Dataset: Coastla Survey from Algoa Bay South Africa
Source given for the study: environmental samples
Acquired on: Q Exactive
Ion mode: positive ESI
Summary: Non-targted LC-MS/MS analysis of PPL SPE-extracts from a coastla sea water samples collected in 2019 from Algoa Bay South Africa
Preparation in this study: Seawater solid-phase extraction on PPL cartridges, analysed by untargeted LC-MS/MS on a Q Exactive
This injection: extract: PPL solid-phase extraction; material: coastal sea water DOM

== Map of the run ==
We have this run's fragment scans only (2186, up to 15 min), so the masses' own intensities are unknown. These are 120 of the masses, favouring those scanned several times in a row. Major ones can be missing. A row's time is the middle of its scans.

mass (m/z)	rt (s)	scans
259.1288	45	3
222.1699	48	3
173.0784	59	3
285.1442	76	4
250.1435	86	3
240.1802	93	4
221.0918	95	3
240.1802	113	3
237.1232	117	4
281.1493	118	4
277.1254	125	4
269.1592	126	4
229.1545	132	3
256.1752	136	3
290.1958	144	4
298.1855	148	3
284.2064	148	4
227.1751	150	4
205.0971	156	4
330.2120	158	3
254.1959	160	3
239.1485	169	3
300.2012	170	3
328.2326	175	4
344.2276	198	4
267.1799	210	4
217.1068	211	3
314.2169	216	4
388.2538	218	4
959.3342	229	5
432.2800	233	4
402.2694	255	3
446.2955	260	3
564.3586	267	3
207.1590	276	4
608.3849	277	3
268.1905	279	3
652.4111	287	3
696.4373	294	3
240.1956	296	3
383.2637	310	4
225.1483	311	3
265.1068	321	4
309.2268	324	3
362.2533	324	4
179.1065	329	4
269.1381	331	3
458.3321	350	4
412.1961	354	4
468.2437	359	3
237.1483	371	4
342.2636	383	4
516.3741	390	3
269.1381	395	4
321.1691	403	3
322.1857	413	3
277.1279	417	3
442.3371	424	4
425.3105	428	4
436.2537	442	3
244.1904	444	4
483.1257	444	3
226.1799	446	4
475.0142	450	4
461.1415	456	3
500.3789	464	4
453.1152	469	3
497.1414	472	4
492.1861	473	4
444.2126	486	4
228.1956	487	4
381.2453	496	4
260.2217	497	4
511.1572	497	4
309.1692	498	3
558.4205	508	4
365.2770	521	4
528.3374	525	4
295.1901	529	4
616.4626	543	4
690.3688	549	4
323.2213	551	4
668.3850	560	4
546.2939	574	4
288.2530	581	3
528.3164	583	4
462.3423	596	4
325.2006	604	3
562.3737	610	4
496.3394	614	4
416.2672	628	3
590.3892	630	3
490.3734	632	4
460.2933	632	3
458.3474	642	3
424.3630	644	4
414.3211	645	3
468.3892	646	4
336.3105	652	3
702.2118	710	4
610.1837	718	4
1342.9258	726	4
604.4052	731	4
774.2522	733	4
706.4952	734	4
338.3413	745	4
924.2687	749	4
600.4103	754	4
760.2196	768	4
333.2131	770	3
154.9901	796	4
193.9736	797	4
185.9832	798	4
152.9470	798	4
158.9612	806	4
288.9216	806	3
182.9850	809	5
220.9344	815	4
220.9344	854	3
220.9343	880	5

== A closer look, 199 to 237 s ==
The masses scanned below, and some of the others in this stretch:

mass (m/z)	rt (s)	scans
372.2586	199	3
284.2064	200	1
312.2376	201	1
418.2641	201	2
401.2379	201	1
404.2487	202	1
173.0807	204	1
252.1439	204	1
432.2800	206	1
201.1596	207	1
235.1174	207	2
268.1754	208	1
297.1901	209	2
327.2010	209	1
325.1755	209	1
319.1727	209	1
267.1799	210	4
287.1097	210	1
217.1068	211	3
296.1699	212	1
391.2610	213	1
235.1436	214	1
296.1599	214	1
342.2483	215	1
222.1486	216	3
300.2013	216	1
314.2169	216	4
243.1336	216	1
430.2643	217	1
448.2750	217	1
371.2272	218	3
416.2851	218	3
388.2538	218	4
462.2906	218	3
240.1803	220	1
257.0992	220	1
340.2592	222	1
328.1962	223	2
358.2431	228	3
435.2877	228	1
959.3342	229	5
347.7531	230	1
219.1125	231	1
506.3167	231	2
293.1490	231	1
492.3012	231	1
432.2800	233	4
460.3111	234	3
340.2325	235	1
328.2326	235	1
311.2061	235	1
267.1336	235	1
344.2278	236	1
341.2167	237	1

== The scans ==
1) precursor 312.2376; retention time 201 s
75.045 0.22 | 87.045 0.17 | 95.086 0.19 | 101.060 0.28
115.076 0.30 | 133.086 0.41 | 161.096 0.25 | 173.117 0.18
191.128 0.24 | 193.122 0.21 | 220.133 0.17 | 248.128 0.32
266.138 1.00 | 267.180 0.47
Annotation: Ion C14H34NO6+, likely [M+NH4]+ of C14H30O6; structure open. A better scan would help confirm this. (p = 0.76).
Assigned peaks: m/z 75.045 C3H7O2+; m/z 87.045 C4H7O2+; m/z 95.086 C7H11+; m/z 101.060 C5H9O2+; m/z 115.076 C6H11O2+; m/z 133.086 C6H13O3+; m/z 161.096 C11H13O+; m/z 267.180 C12H27O6+

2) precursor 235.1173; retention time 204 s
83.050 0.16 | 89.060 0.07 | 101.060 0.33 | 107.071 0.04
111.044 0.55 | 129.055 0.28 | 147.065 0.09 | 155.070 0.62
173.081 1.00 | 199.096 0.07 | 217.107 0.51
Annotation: [M+H]+ of C10H18O6; best candidate, uncertain: 6-[2-(2-hydroxyethoxy)ethoxy]-6-oxohexanoic acid, O=C(O)CCCCC(=O)OCCOCCO. (p = 0.53). Likely class: Hydroxy acids and derivatives.
Assigned peaks: m/z 83.050 C5H7O+; m/z 89.060 C4H9O2+; m/z 101.060 C5H9O2+; m/z 111.044 C6H7O2+; m/z 129.055 C6H9O3+; m/z 147.065 C6H11O4+; m/z 155.070 C8H11O3+; m/z 173.081 C8H13O4+; m/z 199.096 C10H15O4+; m/z 217.107 C10H17O5+
Candidates for C10H18O6 [M+H]+, with the chance of each: 53% 6-[2-(2-hydroxyethoxy)ethoxy]-6-oxohexanoic acid, O=C(O)CCCCC(=O)OCCOCCO; 18% bis(2-hydroxyethyl) hexanedioate, O=C(CCCCC(=O)OCCO)OCCO; 29% other

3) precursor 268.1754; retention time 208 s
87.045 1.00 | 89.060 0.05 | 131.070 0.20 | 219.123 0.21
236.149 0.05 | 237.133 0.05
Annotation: Composition C11H26NO6+; not identified further. (p = 1.00).
Assigned peaks: m/z 87.045 C4H7O2+; m/z 89.060 C4H9O2+; m/z 131.070 C6H11O3+; m/z 219.123 C10H19O5+; m/z 236.149 C10H22NO5+; m/z 237.133 C10H21O6+

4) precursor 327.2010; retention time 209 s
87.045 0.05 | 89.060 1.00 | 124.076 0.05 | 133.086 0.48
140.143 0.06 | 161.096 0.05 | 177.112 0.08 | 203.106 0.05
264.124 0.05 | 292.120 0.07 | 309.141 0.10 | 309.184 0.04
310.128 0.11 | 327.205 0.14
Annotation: [M+H]+ of C14H30O8; a weak lead is heptaethylene glycol, OCCOCCOCCOCCOCCOCCOCCO or something close to it. (p = 0.66).
Assigned peaks: m/z 87.045 C4H7O2+; m/z 89.060 C4H9O2+; m/z 133.086 C6H13O3+; m/z 161.096 C11H13O+; m/z 177.112 C8H17O4+; m/z 327.205 C14H31O8+ precursor
Candidates for C14H30O8 [M+H]+, with the chance of each: 13% heptaethylene glycol, OCCOCCOCCOCCOCCOCCOCCO; 87% other

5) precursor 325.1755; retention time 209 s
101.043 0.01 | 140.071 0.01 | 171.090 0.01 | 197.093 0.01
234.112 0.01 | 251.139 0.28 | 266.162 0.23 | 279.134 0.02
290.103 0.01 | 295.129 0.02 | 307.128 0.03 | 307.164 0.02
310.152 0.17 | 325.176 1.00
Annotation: Ion C16H25N2O5+, likely [M+H]+ of C16H24N2O5; structure open. A better scan would help confirm this. (p = 0.80).
Assigned peaks: m/z 140.071 C7H10NO2+; m/z 234.112 C13H16NO3+; m/z 251.139 C13H19N2O3+; m/z 266.162 C14H22N2O3+•; m/z 279.134 C14H19N2O4+; m/z 295.129 C14H19N2O5+; m/z 310.152 C15H22N2O5+•; m/z 325.176 C16H25N2O5+ precursor
Candidates for C16H24N2O5 [M+H]+, with the chance of each: 12% COC1=C(NC2=CCCCC2)CC(O)(CO)CC1=NCC(=O)O (in silico); 88% other

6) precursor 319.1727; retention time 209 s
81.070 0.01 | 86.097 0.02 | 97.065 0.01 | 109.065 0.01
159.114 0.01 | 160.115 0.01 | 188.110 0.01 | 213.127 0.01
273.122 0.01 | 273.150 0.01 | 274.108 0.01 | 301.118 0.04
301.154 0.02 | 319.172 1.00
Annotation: By mass alone: 109.065 C7H9O+, 97.065 C6H9O+, 86.097 C5H12N+, 81.070 C6H9+. Often a marker: 86.097 (leucine or isoleucine immonium); isomers are possible. No formula scored well. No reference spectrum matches.

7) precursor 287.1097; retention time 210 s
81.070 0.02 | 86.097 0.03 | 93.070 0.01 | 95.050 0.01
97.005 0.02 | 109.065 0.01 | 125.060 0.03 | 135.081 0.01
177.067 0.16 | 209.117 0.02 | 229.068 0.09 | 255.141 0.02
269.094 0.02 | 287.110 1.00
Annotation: By mass alone: 135.081 C9H11O+, 125.060 C7H9O2+, 109.065 C7H9O+, 95.050 C6H7O+, 93.070 C7H9+, 86.097 C5H12N+, 81.070 C6H9+. Often a marker: 86.097 (leucine or isoleucine immonium); isomers are possible. No formula scored well. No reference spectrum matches.

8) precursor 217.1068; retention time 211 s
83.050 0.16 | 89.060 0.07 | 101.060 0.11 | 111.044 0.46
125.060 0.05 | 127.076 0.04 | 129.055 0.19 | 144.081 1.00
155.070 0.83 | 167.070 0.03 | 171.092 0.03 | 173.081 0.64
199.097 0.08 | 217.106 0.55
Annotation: Elutes with scan 2, and together they fit one molecule, C10H18O6, as [M+H]+ there and [M+H-H2O]+ here. The ion is then C10H17O5+.
Assigned peaks: m/z 83.050 C5H7O+; m/z 89.060 C4H9O2+; m/z 101.060 C5H9O2+; m/z 111.044 C6H7O2+; m/z 125.060 C7H9O2+; m/z 127.076 C7H11O2+; m/z 129.055 C6H9O3+; m/z 155.070 C8H11O3+; m/z 173.081 C8H13O4+; m/z 199.097 C10H15O4+; m/z 217.106 C10H17O5+ precursor

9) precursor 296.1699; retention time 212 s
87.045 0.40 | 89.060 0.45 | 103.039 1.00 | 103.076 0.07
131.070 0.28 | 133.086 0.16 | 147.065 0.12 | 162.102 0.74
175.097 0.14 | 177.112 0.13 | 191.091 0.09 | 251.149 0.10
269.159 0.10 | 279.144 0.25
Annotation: Neutral losses: NH3 to 279.144, CH3NO to 251.149. By mass alone: 162.102 C9H12N3+, 133.086 C6H13O3+, 131.070 C6H11O3+, 103.076 C5H11O2+, 103.039 C4H7O3+, 89.060 C4H9O2+, 87.045 C4H7O2+. Often a marker: 133.086 (polyethylene glycol unit), 89.060 (polyethylene glycol unit); isomers are possible. No formula scored well. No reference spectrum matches.

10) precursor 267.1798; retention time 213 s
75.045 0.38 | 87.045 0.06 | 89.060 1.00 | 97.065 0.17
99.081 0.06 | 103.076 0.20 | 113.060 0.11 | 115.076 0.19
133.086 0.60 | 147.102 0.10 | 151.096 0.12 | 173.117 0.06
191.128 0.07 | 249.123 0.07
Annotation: Ion C12H27O6+, likely [M+H]+ of C12H26O6; structure open. (p = 0.98).
Assigned peaks: m/z 75.045 C3H7O2+; m/z 87.045 C4H7O2+; m/z 89.060 C4H9O2+; m/z 97.065 C6H9O+; m/z 99.081 C6H11O+; m/z 103.076 C5H11O2+; m/z 113.060 C6H9O2+; m/z 115.076 C6H11O2+; m/z 133.086 C6H13O3+; m/z 147.102 C7H15O3+; m/z 151.096 C6H15O4+; m/z 173.117 C9H17O3+; m/z 191.128 C9H19O4+

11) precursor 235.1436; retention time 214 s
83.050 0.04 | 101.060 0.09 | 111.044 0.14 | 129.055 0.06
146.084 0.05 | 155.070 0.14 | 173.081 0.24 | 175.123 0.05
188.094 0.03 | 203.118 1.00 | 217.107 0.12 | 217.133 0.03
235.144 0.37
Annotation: Composition C13H19N2O2+; not identified further. (p = 0.98).
Assigned peaks: m/z 83.050 C5H7O+; m/z 101.060 C5H9O2+; m/z 111.044 C6H7O2+; m/z 175.123 C11H15N2+; m/z 203.118 C12H15N2O+; m/z 235.144 C13H19N2O2+ precursor

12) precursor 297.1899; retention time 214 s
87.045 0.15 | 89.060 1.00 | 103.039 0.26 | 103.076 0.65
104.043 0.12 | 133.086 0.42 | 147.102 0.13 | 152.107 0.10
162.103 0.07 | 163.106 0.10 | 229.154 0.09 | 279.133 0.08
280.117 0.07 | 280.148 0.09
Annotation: [M+H]+ of C13H28O7; best candidate, uncertain: hexaethylene glycol monomethyl ether, COCCOCCOCCOCCOCCOCCO. (p = 0.51).
Assigned peaks: m/z 87.045 C4H7O2+; m/z 89.060 C4H9O2+; m/z 103.039 C4H7O3+; m/z 103.076 C5H11O2+; m/z 133.086 C6H13O3+; m/z 147.102 C7H15O3+
Candidates for C13H28O7 [M+H]+, with the chance of each: 51% hexaethylene glycol monomethyl ether, COCCOCCOCCOCCOCCOCCO; 49% other

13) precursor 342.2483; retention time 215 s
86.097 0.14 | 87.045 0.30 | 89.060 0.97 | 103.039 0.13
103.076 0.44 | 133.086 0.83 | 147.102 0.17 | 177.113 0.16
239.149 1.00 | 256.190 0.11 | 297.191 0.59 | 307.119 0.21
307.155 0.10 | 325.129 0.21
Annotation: Ion C15H36NO7+, likely [M+NH4]+ of C15H32O7; structure open. (p = 0.77).
Assigned peaks: m/z 87.045 C4H7O2+; m/z 89.060 C4H9O2+; m/z 103.039 C4H7O3+; m/z 103.076 C5H11O2+; m/z 133.086 C6H13O3+; m/z 147.102 C7H15O3+; m/z 177.113 C8H17O4+; m/z 239.149 C10H23O6+; m/z 297.191 C13H29O7+

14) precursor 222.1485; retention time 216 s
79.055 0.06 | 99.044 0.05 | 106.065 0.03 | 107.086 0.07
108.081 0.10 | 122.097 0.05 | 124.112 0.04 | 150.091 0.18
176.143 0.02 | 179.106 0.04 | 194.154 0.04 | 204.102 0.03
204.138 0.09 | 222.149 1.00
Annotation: Composition C13H20NO2+; not identified further. (p = 1.00).
Assigned peaks: m/z 79.055 C6H7+; m/z 99.044 C5H7O2+; m/z 106.065 C7H8N+; m/z 107.086 C8H11+; m/z 108.081 C7H10N+; m/z 122.097 C8H12N+; m/z 124.112 C8H14N+; m/z 150.091 C9H12NO+; m/z 179.106 C11H15O2+; m/z 194.154 C12H20NO+; m/z 204.138 C13H18NO+; m/z 222.149 C13H20NO2+ precursor

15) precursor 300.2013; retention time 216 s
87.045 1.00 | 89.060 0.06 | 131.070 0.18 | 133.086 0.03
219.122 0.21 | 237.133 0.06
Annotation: [M+NH4]+ of C12H26O7; a weak lead is Hexaethylene glycol, OCCOCCOCCOCCOCCOCCO or something close to it. (p = 0.61).
Assigned peaks: m/z 87.045 C4H7O2+; m/z 89.060 C4H9O2+; m/z 131.070 C6H11O3+; m/z 219.122 C10H19O5+; m/z 237.133 C10H21O6+
Candidates for C12H26O7 [M+NH4]+, with the chance of each: 37% Hexaethylene glycol, OCCOCCOCCOCCOCCOCCO; 63% other

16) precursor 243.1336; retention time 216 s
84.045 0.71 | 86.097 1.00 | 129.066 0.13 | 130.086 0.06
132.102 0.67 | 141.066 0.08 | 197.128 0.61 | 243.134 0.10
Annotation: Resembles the [M+H]+ spectrum of Pyroglutamylvaline (CC(C)C(NC(=O)C1CCC(=O)N1)C(=O)O, m/z 229.1183); the precursor differs by +CH2. (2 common, 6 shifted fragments) Formula C11H18N2O4, [M+H]+. Probably one more CH2 (methylated form or homolog); the site is not known. The formula is firmer than the structure.
Assigned peaks: m/z 84.045 C4H6NO+; m/z 86.097 C5H12N+; m/z 129.066 C5H9N2O2+; m/z 130.086 C6H12NO2+; m/z 132.102 C6H14NO2+; m/z 197.128 C10H17N2O2+; m/z 243.134 C11H19N2O4+ precursor

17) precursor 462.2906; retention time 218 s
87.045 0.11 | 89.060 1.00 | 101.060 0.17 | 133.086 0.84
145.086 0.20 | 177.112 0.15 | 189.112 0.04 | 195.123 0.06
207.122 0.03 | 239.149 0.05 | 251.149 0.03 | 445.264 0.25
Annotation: Ion C19H44NO11+, likely [M+NH4]+ of C19H40O11; structure open. (p = 0.96).
Assigned peaks: m/z 87.045 C4H7O2+; m/z 89.060 C4H9O2+; m/z 101.060 C5H9O2+; m/z 133.086 C6H13O3+; m/z 145.086 C7H13O3+; m/z 177.112 C8H17O4+; m/z 189.112 C9H17O4+; m/z 195.123 C8H19O5+; m/z 239.149 C10H23O6+; m/z 445.264 C19H41O11+
Candidates for C19H40O11 [M+NH4]+, with the chance of each: 8% OCCOCCOCCOCCOCCOCCOCCOCCOCC(O)CO (in silico); 3% OCCOCCOCCOCCOCCOCCOCCOCCOCCOCO; 89% other

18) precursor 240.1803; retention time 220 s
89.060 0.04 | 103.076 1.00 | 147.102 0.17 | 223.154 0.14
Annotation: [M+NH4]+ of C10H22O5: Tetraglyme, COCCOCCOCCOCCOC. (p = 0.97).
Assigned peaks: m/z 89.060 C4H9O2+ from *COCCOC; m/z 103.076 C5H11O2+ from *CCOCCOC; m/z 147.102 C7H15O3+ from *CCOCCOCCOC; m/z 223.154 C10H23O5+
Candidates for C10H22O5 [M+NH4]+, with the chance of each: 97% Tetraglyme, COCCOCCOCCOCCOC; 3% other

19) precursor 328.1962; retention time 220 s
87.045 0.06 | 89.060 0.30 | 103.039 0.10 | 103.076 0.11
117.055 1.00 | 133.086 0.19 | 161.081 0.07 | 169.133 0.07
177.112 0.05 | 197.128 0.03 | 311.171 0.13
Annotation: Likely COC(=O)COCCOCCOCCOCCOCCO (C13H26O8, [M+NH4]+). (p = 0.72). Likely class: Carboxylic acids and derivatives.
Assigned peaks: m/z 87.045 C4H7O2+; m/z 89.060 C4H9O2+ from *CCOCCO; m/z 103.039 C4H7O3+; m/z 103.076 C5H11O2+; m/z 117.055 C5H9O3+; m/z 133.086 C6H13O3+ from *CCOCCOCCO; m/z 161.081 C7H13O4+; m/z 177.112 C8H17O4+ from *CCOCCOCCOCCO; m/z 311.171 C13H27O8+
Candidates for C13H26O8 [M+NH4]+, with the chance of each: 72% COC(=O)COCCOCCOCCOCCOCCO; 28% other

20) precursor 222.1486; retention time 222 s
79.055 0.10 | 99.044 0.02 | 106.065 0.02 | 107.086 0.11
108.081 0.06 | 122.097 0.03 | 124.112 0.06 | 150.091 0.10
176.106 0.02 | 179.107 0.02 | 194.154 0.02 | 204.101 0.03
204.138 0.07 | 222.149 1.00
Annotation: Composition C13H20NO2+; not identified further. (p = 1.00).
Assigned peaks: m/z 79.055 C6H7+; m/z 99.044 C5H7O2+; m/z 106.065 C7H8N+; m/z 107.086 C8H11+; m/z 108.081 C7H10N+; m/z 122.097 C8H12N+; m/z 124.112 C8H14N+; m/z 150.091 C9H12NO+; m/z 179.107 C11H15O2+; m/z 194.154 C12H20NO+; m/z 204.138 C13H18NO+; m/z 222.149 C13H20NO2+ precursor

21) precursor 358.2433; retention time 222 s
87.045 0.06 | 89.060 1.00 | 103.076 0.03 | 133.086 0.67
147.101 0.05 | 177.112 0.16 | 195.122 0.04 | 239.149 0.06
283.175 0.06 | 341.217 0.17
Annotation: Ion C15H36NO8+, likely [M+NH4]+ of C15H32O8; structure open. (p = 1.00). Likely class: Organooxygen compounds.
Assigned peaks: m/z 87.045 C4H7O2+; m/z 89.060 C4H9O2+; m/z 133.086 C6H13O3+; m/z 147.101 C7H15O3+; m/z 177.112 C8H17O4+; m/z 239.149 C10H23O6+; m/z 283.175 C12H27O7+; m/z 341.217 C15H33O8+

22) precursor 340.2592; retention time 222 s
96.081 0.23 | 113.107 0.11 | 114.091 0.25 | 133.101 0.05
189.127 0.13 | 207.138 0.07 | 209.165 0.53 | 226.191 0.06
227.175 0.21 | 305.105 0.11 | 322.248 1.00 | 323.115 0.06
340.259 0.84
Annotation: Composition C18H34N3O3+; not identified further. (p = 0.98).
Assigned peaks: m/z 96.081 C6H10N+; m/z 113.107 C6H13N2+; m/z 114.091 C6H12NO+; m/z 133.101 C10H13+; m/z 207.138 C13H19O2+; m/z 209.165 C12H21N2O+; m/z 226.191 C12H24N3O+; m/z 227.175 C12H23N2O2+; m/z 340.259 C18H34N3O3+ precursor

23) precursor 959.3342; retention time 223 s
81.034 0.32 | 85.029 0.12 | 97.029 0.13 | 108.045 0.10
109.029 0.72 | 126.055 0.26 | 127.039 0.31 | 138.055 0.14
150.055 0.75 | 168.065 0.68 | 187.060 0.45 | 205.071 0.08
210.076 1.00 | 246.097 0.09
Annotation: By mass alone: 168.065 C8H10NO3+, 150.055 C8H8NO2+, 138.055 C7H8NO2+, 127.039 C6H7O3+, 126.055 C6H8NO2+, 109.029 C6H5O2+, 108.045 C6H6NO+, 97.029 C5H5O2+, 85.029 C4H5O2+, 81.034 C5H5O+. No formula scored well. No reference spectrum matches.

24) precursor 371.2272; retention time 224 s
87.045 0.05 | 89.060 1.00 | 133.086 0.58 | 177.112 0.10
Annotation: [M+H]+ of C16H34O9: Octaethylene glycol, OCCOCCOCCOCCOCCOCCOCCOCCO. (p = 0.92). Likely class: Organooxygen compounds.
Assigned peaks: m/z 87.045 C4H7O2+; m/z 89.060 C4H9O2+ from *CCOCCO; m/z 133.086 C6H13O3+ from *CCOCCOCCO; m/z 177.112 C8H17O4+ from *CCOCCOCCOCCO
Candidates for C16H34O9 [M+H]+, with the chance of each: 92% Octaethylene glycol, OCCOCCOCCOCCOCCOCCOCCOCCO; 8% other

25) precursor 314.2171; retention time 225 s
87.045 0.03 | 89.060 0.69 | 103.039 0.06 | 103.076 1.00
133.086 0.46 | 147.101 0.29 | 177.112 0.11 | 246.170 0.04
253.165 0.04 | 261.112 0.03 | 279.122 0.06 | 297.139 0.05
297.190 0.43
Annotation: Ion C13H32NO7+, likely [M+NH4]+ of C13H28O7; structure open. (p = 0.98).
Assigned peaks: m/z 89.060 C4H9O2+; m/z 103.039 C4H7O3+; m/z 103.076 C5H11O2+; m/z 133.086 C6H13O3+; m/z 147.101 C7H15O3+; m/z 246.170 C12H24NO4+; m/z 297.190 C13H29O7+
Candidates for C13H28O7 [M+NH4]+, with the chance of each: 46% hexaethylene glycol monomethyl ether, COCCOCCOCCOCCOCCOCCO; 54% other

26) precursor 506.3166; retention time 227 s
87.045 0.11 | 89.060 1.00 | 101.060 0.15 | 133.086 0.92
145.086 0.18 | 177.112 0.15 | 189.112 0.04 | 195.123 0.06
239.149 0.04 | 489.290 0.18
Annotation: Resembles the [M+NH4]+ spectrum of undecaethylene glycol (OCCOCCOCCOCCOCCOCCOCCOCCOCCOCCOCCO, m/z 520.3328); the precursor differs by -CH2. 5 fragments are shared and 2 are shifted. So [M+NH4]+ of C21H44O12. Probably one CH2 fewer (demethylated form or lower homolog); the site is not known. Treat the relationship as a lead only.
Assigned peaks: m/z 87.045 C4H7O2+; m/z 89.060 C4H9O2+; m/z 133.086 C6H13O3+; m/z 177.112 C8H17O4+; m/z 489.290 C21H45O12+

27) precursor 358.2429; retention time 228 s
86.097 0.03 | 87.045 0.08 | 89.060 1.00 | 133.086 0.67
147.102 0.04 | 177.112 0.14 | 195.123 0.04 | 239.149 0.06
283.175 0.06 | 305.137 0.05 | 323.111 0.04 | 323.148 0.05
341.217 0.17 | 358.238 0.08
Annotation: Ion C15H36NO8+, likely [M+NH4]+ of C15H32O8; structure open. (p = 0.97). Likely class: Organooxygen compounds.
Assigned peaks: m/z 87.045 C4H7O2+; m/z 89.060 C4H9O2+; m/z 133.086 C6H13O3+; m/z 147.102 C7H15O3+; m/z 177.112 C8H17O4+; m/z 195.123 C8H19O5+; m/z 239.149 C10H23O6+; m/z 283.175 C12H27O7+; m/z 341.217 C15H33O8+
Candidates for C15H32O8 [M+NH4]+, with the chance of each: 8% COCCOCCOCCOCCOCCOCCOCCO; 5% OCCCOCCOCCOCCOCCOCCOCCO; 87% other

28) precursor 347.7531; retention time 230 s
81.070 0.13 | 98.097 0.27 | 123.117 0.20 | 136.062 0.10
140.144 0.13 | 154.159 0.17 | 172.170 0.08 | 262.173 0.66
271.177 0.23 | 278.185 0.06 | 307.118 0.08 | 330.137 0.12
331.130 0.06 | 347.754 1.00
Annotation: By mass alone: 140.144 C9H18N+, 136.062 C5H6N5+, 123.117 C9H15+, 98.097 C6H12N+, 81.070 C6H9+. Often a marker: 136.062 (protonated adenine); isomers are possible. No formula scored well. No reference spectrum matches.

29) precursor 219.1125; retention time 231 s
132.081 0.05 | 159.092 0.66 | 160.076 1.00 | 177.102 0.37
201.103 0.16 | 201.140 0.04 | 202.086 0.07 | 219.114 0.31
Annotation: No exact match. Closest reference: C5:0 Serotonin, CCCCC(=O)NCCc1c[nH]c2ccc(O)cc12 ([M+H]+ 261.1598), shifted by -42.0470 (-C3H6). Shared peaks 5, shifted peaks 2. That gives C12H14N2O2 ([M+H]+). The scaffold is a hypothesis.
Assigned peaks: m/z 132.081 C9H10N+; m/z 159.092 C10H11N2+; m/z 160.076 C10H10NO+; m/z 177.102 C10H13N2O+; m/z 201.103 C12H13N2O+; m/z 202.086 C12H12NO2+; m/z 219.114 C12H15N2O2+ precursor

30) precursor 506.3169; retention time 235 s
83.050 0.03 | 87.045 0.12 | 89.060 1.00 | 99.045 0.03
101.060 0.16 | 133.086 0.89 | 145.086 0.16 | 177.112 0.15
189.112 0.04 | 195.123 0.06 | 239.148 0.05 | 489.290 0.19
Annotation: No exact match. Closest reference: undecaethylene glycol, OCCOCCOCCOCCOCCOCCOCCOCCOCCOCCOCCO ([M+NH4]+ 520.3328), shifted by -14.0157 (-CH2). 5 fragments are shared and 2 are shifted. Ion C21H48NO12+, neutral C21H44O12. The scaffold is a hypothesis.
Assigned peaks: m/z 87.045 C4H7O2+; m/z 89.060 C4H9O2+; m/z 133.086 C6H13O3+; m/z 177.112 C8H17O4+; m/z 489.290 C21H45O12+

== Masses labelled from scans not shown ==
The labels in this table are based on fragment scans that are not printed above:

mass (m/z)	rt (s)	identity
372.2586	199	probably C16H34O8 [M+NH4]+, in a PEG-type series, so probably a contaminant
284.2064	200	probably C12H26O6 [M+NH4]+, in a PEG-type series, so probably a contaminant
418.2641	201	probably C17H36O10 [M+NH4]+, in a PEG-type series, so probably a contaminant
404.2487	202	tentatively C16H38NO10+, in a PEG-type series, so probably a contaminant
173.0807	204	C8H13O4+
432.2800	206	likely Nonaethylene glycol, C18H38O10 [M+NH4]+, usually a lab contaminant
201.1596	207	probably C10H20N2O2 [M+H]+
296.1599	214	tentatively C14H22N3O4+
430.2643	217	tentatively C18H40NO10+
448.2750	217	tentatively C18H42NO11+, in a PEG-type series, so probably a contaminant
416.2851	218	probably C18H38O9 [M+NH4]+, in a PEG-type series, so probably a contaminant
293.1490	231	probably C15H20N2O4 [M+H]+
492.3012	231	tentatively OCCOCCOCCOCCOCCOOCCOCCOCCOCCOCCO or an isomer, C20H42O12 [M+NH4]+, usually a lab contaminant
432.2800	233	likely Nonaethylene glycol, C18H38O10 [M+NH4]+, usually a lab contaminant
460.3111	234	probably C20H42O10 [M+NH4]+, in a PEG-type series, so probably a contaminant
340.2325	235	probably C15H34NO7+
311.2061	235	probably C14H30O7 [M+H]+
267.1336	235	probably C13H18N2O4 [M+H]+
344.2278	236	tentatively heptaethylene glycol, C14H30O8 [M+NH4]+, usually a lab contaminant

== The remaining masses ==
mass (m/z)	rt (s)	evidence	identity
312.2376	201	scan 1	probably C14H30O6 [M+NH4]+
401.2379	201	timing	probably [M+H]+ of the molecule that gives 418.2641 (C17H36O10), in a PEG-type series, so probably a contaminant
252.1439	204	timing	probably [M+NH4]+ of the molecule that gives 235.1174 (C10H18O6), usually a lab contaminant
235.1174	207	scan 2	tentatively 6-[2-(2-hydroxyethoxy)ethoxy]-6-oxohexanoic acid, C10H18O6 [M+H]+, usually a lab contaminant
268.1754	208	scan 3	C11H26NO6+
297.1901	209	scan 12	tentatively hexaethylene glycol monomethyl ether, C13H28O7 [M+H]+, usually a lab contaminant
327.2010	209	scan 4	tentatively heptaethylene glycol or an isomer, C14H30O8 [M+H]+, usually a lab contaminant
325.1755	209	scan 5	probably C16H24N2O5 [M+H]+
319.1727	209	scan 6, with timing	probably [M+Na]+ of the molecule that gives 297.1901 (tentatively hexaethylene glycol monomethyl ether), usually a lab contaminant
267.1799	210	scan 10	probably C12H26O6 [M+H]+
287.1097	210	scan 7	unknown
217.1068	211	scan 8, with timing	probably [M+H-H2O]+ of the molecule that gives 235.1174 (C10H18O6), usually a lab contaminant
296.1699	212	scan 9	unknown
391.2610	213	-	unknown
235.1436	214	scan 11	C13H19N2O2+
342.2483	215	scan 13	probably C15H32O7 [M+NH4]+
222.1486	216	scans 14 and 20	C13H20NO2+
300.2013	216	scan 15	tentatively Hexaethylene glycol or an isomer, C12H26O7 [M+NH4]+, usually a lab contaminant
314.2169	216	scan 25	probably C13H28O7 [M+NH4]+, in a PEG-type series, so probably a contaminant
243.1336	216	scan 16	probably C11H18N2O4 [M+H]+
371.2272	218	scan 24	Octaethylene glycol, C16H34O9 [M+H]+, usually a lab contaminant
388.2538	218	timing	probably [M+NH4]+ of the molecule that gives 371.2272 (Octaethylene glycol), usually a lab contaminant
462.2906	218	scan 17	probably C19H40O11 [M+NH4]+, in a PEG-type series, so probably a contaminant
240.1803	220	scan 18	Tetraglyme, C10H22O5 [M+NH4]+, usually a lab contaminant
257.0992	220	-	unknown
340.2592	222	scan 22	C18H34N3O3+
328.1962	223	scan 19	likely COC(=O)COCCOCCOCCOCCOCCO, C13H26O8 [M+NH4]+, usually a lab contaminant
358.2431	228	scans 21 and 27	probably C15H32O8 [M+NH4]+, in a PEG-type series, so probably a contaminant
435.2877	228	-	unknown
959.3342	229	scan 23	unknown
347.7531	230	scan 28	unknown
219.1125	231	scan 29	probably C12H14N2O2 [M+H]+
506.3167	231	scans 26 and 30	probably C21H44O12 [M+NH4]+, in a PEG-type series, so probably a contaminant
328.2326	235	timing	probably [M+NH4]+ of the molecule that gives 311.2061 (C14H30O7)
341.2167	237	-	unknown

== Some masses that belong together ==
- At 201 s, 2 masses probably come from one molecule, C17H36O10, in a PEG-type series, so probably a contaminant: 418.2641 [M+NH4]+ and 401.2379 [M+H]+.
- At 207 s, 3 masses probably come from one molecule, tentatively 6-[2-(2-hydroxyethoxy)ethoxy]-6-oxohexanoic acid (C10H18O6), usually a lab contaminant: 235.1174 [M+H]+, 252.1439 [M+NH4]+ and 217.1068 [M+H-H2O]+.
- At 209 s, 2 masses probably come from one molecule, tentatively hexaethylene glycol monomethyl ether (C13H28O7), usually a lab contaminant: 297.1901 [M+H]+ and 319.1727 [M+Na]+.
- At 218 s, 2 masses probably come from one molecule, Octaethylene glycol (C16H34O9), usually a lab contaminant: 371.2272 [M+H]+ and 388.2538 [M+NH4]+.
- At 235 s, 2 masses probably come from one molecule, C14H30O7: 311.2061 [M+H]+ and 328.2326 [M+NH4]+.